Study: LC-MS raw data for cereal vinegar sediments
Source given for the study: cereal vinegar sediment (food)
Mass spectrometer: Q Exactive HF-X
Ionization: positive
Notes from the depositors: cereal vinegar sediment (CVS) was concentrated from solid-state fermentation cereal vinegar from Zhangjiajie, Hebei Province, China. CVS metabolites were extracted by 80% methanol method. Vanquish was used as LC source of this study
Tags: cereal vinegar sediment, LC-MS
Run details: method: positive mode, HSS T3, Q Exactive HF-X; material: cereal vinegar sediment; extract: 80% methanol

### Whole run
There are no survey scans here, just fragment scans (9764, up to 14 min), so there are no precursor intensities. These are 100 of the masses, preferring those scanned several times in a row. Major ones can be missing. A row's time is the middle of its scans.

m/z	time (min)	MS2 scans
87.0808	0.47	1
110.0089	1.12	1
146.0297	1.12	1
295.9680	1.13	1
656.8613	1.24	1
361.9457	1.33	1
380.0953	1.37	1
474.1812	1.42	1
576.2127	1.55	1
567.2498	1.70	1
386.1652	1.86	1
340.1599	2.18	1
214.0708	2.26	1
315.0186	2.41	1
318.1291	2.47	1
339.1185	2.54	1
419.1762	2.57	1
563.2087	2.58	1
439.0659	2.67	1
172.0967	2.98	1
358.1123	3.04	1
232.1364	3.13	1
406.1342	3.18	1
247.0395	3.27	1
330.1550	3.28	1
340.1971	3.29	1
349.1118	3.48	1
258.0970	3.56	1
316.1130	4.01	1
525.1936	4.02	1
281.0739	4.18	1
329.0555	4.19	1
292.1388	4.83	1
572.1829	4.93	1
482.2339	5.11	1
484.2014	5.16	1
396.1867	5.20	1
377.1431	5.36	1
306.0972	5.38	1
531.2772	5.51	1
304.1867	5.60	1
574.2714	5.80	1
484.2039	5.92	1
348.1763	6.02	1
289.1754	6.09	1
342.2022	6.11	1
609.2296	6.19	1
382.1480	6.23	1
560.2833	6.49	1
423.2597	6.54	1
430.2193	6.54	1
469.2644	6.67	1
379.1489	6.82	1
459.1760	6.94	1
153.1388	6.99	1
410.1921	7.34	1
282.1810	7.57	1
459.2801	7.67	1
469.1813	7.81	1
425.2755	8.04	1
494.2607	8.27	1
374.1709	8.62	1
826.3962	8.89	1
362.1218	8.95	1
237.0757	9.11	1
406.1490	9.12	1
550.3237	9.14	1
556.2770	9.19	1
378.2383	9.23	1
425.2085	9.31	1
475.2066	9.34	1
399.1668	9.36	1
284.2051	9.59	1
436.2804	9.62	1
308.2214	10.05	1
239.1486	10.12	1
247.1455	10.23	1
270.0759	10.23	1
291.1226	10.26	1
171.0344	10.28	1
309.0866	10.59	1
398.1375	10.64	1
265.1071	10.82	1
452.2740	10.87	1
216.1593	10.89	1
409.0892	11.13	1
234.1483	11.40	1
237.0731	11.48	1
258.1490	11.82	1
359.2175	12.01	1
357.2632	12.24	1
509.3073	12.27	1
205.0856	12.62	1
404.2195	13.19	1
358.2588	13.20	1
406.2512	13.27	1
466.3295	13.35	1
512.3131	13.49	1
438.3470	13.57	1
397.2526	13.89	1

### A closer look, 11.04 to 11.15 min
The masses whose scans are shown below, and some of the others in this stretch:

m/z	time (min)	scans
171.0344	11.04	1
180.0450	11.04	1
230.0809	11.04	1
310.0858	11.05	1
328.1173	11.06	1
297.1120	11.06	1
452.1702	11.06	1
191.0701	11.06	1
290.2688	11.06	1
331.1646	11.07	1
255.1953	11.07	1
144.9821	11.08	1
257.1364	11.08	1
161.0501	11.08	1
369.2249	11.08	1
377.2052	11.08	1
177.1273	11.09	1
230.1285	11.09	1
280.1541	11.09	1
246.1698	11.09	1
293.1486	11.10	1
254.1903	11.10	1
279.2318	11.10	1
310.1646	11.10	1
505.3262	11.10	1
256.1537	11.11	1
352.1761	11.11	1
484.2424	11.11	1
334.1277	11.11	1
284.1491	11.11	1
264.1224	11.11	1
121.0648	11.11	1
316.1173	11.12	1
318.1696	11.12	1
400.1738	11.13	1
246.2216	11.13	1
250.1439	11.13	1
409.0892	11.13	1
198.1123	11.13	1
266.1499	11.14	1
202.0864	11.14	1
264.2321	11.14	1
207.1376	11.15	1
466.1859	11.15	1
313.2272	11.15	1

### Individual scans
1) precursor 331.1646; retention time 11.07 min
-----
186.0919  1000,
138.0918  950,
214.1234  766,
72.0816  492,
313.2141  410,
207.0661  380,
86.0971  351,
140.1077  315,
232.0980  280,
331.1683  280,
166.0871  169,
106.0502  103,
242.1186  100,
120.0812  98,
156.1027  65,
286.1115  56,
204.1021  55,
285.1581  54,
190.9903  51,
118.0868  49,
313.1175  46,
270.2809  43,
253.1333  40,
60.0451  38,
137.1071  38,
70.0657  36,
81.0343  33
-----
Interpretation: Tentative composition C18H23N2O4+. A better scan would help confirm this.
Fragment ions:
m/z 331.1683 precursor
m/z 242.1186 C15H16NO2+ loss of C3H7NO2
m/z 232.0980 C13H14NO3+ loss of C5H9NO
m/z 214.1234 C14H16NO+
m/z 207.0661 C11H11O4+
m/z 204.1021 C12H14NO2+
m/z 186.0919 C12H12NO+
m/z 166.0871 C9H12NO2+
m/z 156.1027 C8H14NO2+
m/z 140.1077 C8H14NO+
m/z 138.0918 C8H12NO+
m/z 120.0812 C8H10N+
m/z 118.0868 C5H12NO2+
m/z 106.0502 C3H8NO3+
m/z 86.0971 C5H12N+
m/z 72.0816 C4H10N+

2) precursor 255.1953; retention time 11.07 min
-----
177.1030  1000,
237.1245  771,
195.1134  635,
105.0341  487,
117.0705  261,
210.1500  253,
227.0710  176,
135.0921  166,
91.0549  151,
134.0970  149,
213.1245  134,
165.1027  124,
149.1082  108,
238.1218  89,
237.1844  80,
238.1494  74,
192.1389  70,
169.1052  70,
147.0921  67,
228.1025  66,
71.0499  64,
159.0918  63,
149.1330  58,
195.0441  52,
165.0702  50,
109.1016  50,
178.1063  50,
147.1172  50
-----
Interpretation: Ion formula C15H27O3+; adduct and structure open. Another ion of the same compound would help confirm this. Much of the strong signal is not assigned to this ion.

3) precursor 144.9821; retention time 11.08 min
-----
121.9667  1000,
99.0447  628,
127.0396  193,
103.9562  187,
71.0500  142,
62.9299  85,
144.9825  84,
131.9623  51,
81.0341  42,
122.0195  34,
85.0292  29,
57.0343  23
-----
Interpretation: Likely inorganic or metal-containing ion. A better scan would help confirm this.

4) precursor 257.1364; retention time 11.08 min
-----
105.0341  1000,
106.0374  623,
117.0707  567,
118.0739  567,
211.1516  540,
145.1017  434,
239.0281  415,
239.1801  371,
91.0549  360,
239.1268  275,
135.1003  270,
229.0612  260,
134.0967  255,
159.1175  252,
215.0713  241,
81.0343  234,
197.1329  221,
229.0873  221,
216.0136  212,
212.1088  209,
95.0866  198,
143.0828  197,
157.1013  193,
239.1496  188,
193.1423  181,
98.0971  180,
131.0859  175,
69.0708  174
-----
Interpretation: Tentative composition C16H18NO2+. What was isolated is the M+1 isotope of that ion.

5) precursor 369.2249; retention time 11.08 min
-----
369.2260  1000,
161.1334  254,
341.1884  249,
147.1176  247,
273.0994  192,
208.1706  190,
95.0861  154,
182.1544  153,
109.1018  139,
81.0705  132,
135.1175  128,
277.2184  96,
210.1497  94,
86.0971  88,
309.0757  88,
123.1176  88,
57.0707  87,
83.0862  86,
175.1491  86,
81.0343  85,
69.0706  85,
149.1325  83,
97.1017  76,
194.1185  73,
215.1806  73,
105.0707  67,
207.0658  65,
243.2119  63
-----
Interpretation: Small ions: 161.1334 C12H17+, 147.1176 C11H15+, 135.1175 C10H15+, 123.1176 C9H15+, 109.1018 C8H13+, 105.0707 C8H9+, 97.1017 C7H13+, 95.0861 C7H11+, 86.0971 C5H12N+, 83.0862 C6H11+, 81.0705 C6H9+, 81.0343 C5H5O+, 69.0706 C5H9+, 57.0707 C4H9+. Commonly read as 86.0971 (leucine or isoleucine immonium), though other structures fit. No formula scored well. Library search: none.

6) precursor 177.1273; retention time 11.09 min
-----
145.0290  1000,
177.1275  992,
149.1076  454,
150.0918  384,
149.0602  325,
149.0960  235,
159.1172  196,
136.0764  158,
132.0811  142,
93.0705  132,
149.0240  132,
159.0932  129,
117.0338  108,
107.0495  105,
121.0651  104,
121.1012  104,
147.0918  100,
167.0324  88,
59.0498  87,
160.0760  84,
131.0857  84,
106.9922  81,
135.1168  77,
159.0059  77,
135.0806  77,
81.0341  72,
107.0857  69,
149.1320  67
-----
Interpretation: Tentative composition C12H17O+.

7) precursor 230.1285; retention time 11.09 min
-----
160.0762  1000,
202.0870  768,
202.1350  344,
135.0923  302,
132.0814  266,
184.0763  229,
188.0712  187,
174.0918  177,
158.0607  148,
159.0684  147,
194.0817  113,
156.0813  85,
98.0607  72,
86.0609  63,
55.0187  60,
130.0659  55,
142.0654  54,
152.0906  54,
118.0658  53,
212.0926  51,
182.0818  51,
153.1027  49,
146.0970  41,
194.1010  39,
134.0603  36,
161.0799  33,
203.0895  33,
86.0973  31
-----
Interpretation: Mass differences fit CO to 202.1350. Small ions: 156.0813 C11H10N+, 142.0654 C10H8N+, 135.0923 C8H11N2+, 132.0814 C9H10N+, 130.0659 C9H8N+, 118.0658 C8H8N+, 98.0607 C5H8NO+, 86.0609 C4H8NO+, 55.0187 C3H3O+. No formula scored well. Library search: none.

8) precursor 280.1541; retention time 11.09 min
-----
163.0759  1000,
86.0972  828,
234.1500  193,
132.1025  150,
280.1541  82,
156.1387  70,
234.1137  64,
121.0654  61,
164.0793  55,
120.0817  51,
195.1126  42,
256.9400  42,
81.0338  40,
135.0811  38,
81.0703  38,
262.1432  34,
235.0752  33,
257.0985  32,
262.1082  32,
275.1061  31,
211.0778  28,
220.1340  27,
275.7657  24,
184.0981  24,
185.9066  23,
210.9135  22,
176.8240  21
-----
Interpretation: Ion formula C15H22NO4+; adduct and structure open.
Fragment ions:
m/z 280.1541 precursor
m/z 234.1500 C14H20NO2+ loss of CH2O2
m/z 234.1137 C13H16NO3+ loss of C2H6O
m/z 163.0759 C10H11O2+
m/z 156.1387 C9H18NO+
m/z 132.1025 C6H14NO2+
m/z 121.0654 C8H9O+
m/z 120.0817 C8H10N+
m/z 86.0972 C5H12N+

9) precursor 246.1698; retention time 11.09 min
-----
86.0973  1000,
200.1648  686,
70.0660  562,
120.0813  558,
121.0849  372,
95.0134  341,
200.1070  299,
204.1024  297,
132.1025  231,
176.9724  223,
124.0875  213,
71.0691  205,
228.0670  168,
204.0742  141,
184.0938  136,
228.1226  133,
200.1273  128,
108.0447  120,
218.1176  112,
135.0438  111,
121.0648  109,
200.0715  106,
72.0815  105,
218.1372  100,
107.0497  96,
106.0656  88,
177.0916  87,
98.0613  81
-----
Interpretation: Ion formula C12H24NO4+; adduct and structure open.
Fragment ions:
m/z 200.1648 C11H22NO2+ loss of CH2O2
m/z 135.0438 C8H7O2+
m/z 132.1025 C6H14NO2+
m/z 121.0648 C8H9O+
m/z 120.0813 C8H10N+
m/z 108.0447 C6H6NO+
m/z 107.0497 C7H7O+
m/z 106.0656 C7H8N+
m/z 98.0613 C5H8NO+
m/z 95.0134 C5H3O2+
m/z 86.0973 C5H12N+
m/z 72.0815 C4H10N+
m/z 70.0660 C4H8N+

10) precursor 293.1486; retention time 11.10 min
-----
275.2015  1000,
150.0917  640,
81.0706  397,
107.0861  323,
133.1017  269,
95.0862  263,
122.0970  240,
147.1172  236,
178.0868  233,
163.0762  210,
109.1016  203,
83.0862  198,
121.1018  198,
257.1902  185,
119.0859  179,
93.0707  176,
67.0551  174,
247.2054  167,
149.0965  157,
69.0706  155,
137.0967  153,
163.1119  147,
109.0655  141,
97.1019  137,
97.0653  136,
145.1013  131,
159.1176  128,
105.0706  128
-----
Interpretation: Small ions: 159.1176 C12H15+, 150.0917 C9H12NO+, 149.0965 C10H13O+, 147.1172 C11H15+, 145.1013 C11H13+, 137.0967 C9H13O+, 133.1017 C10H13+, 122.0970 C8H12N+, 121.1018 C9H13+, 119.0859 C9H11+, 109.1016 C8H13+, 109.0655 C7H9O+, 107.0861 C8H11+, 105.0706 C8H9+, 97.1019 C7H13+, 97.0653 C6H9O+, 95.0862 C7H11+, 93.0707 C7H9+, 83.0862 C6H11+, 81.0706 C6H9+, 69.0706 C5H9+, 67.0551 C5H7+. No formula scored well. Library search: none.

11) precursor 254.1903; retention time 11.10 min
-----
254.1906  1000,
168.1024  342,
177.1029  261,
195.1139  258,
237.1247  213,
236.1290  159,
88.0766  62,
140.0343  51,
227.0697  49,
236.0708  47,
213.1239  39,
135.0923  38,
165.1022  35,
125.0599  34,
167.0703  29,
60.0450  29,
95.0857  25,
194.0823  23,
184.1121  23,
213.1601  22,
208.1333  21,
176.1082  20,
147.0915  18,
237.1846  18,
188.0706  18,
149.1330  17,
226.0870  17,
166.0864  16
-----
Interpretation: Small ions: 149.1330 C11H17+, 95.0857 C7H11+. No formula scored well. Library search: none.

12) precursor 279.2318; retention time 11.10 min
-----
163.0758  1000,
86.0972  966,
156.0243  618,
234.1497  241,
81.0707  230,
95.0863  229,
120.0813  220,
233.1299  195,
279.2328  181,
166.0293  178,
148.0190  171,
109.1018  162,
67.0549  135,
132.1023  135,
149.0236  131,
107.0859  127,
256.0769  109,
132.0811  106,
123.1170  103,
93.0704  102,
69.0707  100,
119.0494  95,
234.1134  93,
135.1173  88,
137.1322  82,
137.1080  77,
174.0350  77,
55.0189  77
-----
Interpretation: Small ions: 135.1173 C10H15+, 123.1170 C9H15+, 109.1018 C8H13+, 107.0859 C8H11+, 95.0863 C7H11+, 93.0704 C7H9+, 86.0972 C5H12N+, 81.0707 C6H9+, 69.0707 C5H9+, 67.0549 C5H7+. Commonly read as 86.0972 (leucine or isoleucine immonium), though other structures fit. No formula scored well. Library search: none.

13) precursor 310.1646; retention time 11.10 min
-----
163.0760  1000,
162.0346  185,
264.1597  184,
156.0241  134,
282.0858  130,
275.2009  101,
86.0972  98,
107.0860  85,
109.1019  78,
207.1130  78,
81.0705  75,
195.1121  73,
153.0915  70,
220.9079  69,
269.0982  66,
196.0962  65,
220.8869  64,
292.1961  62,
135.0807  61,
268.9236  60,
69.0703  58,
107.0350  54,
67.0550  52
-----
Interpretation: Tentative composition C16H24NO5+.
Fragment ions:
m/z 264.1597 C15H22NO3+ loss of CH2O2
m/z 163.0760 C10H11O2+
m/z 153.0915 C9H13O2+
m/z 135.0807 C9H11O+
m/z 109.1019 C8H13+
m/z 107.0860 C8H11+
m/z 107.0350 C3H7O4+
m/z 86.0972 C5H12N+
m/z 81.0705 C6H9+
m/z 69.0703 C5H9+
m/z 67.0550 C5H7+

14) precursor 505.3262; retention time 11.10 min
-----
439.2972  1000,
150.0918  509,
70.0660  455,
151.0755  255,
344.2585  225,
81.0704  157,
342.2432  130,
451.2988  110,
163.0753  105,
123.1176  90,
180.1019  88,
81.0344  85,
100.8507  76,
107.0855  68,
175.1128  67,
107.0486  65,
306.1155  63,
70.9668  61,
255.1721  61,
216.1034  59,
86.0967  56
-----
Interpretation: Tentative composition C28H45N2O6+. Another ion of the same compound would help confirm this.
Fragment ions:
m/z 451.2988 C28H39N2O3+ loss of 3 H2O
m/z 439.2972 C27H39N2O3+
m/z 342.2432 C22H32NO2+
m/z 255.1721 C13H23N2O3+
m/z 216.1034 C13H14NO2+
m/z 180.1019 C10H14NO2+
m/z 175.1128 C12H15O+
m/z 163.0753 C10H11O2+
m/z 151.0755 C9H11O2+
m/z 150.0918 C9H12NO+
m/z 123.1176 C9H15+
m/z 107.0855 C8H11+
m/z 86.0967 C5H12N+
m/z 81.0704 C6H9+
m/z 81.0344 C5H5O+
m/z 70.0660 C4H8N+

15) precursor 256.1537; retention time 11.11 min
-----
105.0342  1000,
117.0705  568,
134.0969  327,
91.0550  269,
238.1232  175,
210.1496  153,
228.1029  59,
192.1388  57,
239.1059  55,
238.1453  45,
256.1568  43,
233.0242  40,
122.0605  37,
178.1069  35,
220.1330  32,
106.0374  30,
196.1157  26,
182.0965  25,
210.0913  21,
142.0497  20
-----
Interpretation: Likely formula C13H21NO4 ([M+H]+, ion C13H22NO4+).
Fragment ions:
m/z 256.1568 precursor
m/z 238.1453 C13H20NO3+ loss of H2O
m/z 210.1496 C12H20NO2+ loss of CH2O2
m/z 192.1388 C12H18NO+ loss of CH2O2 + H2O
m/z 134.0969 C9H12N+
m/z 117.0705 C9H9+
m/z 105.0342 C7H5O+
m/z 91.0550 C7H7+

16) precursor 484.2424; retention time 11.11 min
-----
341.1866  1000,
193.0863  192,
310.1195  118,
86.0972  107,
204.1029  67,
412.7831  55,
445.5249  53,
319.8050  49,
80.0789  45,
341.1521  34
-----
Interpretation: Small ions: 86.0972 C5H12N+. Formula candidates: C22H40NNaO7P+ 0.11. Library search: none.

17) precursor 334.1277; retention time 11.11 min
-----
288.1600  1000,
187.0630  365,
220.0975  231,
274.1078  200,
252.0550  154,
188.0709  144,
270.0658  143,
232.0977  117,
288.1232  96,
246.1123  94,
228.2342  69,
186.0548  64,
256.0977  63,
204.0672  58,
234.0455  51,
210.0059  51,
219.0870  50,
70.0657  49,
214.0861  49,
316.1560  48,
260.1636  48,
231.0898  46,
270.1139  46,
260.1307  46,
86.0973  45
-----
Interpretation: Mass differences fit C2H4O2 to 274.1078, C6H10O4 to 188.0709. No formula scored well. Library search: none.

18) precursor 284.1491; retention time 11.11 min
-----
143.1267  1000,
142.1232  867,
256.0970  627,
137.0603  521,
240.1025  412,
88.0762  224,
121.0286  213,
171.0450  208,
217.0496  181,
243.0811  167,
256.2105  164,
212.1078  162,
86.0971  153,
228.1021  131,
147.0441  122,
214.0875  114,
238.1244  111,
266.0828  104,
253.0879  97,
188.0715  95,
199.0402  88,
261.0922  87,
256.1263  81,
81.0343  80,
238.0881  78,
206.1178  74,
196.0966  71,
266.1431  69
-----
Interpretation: Small ions: 142.1232 C8H16NO+, 88.0762 C4H10NO+, 86.0971 C5H12N+, 81.0343 C5H5O+. Commonly read as 86.0971 (leucine or isoleucine immonium), though other structures fit. No formula scored well. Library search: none.

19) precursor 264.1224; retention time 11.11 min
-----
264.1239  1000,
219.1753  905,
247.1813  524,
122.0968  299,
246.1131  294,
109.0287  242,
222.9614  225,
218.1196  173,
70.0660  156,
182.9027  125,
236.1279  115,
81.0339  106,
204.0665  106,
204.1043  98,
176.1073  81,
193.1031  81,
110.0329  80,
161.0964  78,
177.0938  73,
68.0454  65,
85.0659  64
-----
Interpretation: Mass differences fit H2O to 246.1131, CO to 236.1279. Small ions: 122.0968 C8H12N+, 109.0287 C6H5O2+, 81.0339 C5H5O+. No formula scored well. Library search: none.

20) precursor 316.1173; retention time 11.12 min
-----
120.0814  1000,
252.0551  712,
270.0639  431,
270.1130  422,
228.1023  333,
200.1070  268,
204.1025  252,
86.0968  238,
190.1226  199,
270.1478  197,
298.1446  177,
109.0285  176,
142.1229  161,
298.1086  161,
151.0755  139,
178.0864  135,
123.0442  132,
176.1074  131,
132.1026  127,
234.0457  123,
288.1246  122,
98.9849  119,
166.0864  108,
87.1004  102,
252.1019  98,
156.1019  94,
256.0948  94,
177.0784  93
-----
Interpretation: Mass differences fit H2O to 298.1086, CO to 288.1246, CH2O2 to 270.1130. Small ions: 142.1229 C8H16NO+, 132.1026 C6H14NO2+, 123.0442 C7H7O2+, 120.0814 C8H10N+, 109.0285 C6H5O2+, 86.0968 C5H12N+. Commonly read as 120.0814 (phenylalanine immonium), 86.0968 (leucine or isoleucine immonium), though other structures fit. No formula scored well. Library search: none.

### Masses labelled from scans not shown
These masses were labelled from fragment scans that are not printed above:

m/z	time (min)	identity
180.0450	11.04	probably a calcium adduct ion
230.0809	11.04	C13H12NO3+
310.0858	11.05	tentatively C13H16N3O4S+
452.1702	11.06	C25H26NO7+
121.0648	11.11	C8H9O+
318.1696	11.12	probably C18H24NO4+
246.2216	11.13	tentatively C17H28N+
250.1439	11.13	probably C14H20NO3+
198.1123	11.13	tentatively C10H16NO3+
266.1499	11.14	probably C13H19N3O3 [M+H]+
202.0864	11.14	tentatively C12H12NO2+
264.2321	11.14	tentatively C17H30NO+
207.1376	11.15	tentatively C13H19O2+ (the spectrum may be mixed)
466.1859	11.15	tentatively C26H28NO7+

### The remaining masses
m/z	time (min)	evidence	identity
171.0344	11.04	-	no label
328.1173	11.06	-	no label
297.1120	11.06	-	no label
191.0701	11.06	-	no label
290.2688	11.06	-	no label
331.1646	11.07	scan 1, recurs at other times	tentatively C18H23N2O4+ (perhaps background, or a peak's tail)
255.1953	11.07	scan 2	probably C15H27O3+ (the spectrum may be mixed)
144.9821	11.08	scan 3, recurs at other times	probably an inorganic or metal-containing ion (perhaps background, or a peak's tail)
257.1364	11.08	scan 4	perhaps an isotope peak of C16H18NO2+
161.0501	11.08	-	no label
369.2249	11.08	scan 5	no label
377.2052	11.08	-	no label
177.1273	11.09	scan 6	tentatively C12H17O+
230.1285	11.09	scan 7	no label
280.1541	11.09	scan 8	C15H22NO4+
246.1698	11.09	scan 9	C12H24NO4+
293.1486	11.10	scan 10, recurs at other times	no label (perhaps background, or a peak's tail)
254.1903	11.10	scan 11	no label
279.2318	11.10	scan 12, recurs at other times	no label (perhaps background, or a peak's tail)
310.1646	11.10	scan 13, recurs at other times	tentatively C16H24NO5+ (perhaps background, or a peak's tail)
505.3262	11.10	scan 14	tentatively C28H45N2O6+
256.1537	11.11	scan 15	probably C13H21NO4 [M+H]+
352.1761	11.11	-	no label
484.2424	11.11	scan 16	no label
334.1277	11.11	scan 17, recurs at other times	no label (perhaps background, or a peak's tail)
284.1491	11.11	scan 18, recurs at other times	no label (perhaps background, or a peak's tail)
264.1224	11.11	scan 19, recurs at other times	no label (perhaps background, or a peak's tail)
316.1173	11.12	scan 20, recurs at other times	no label (perhaps background, or a peak's tail)
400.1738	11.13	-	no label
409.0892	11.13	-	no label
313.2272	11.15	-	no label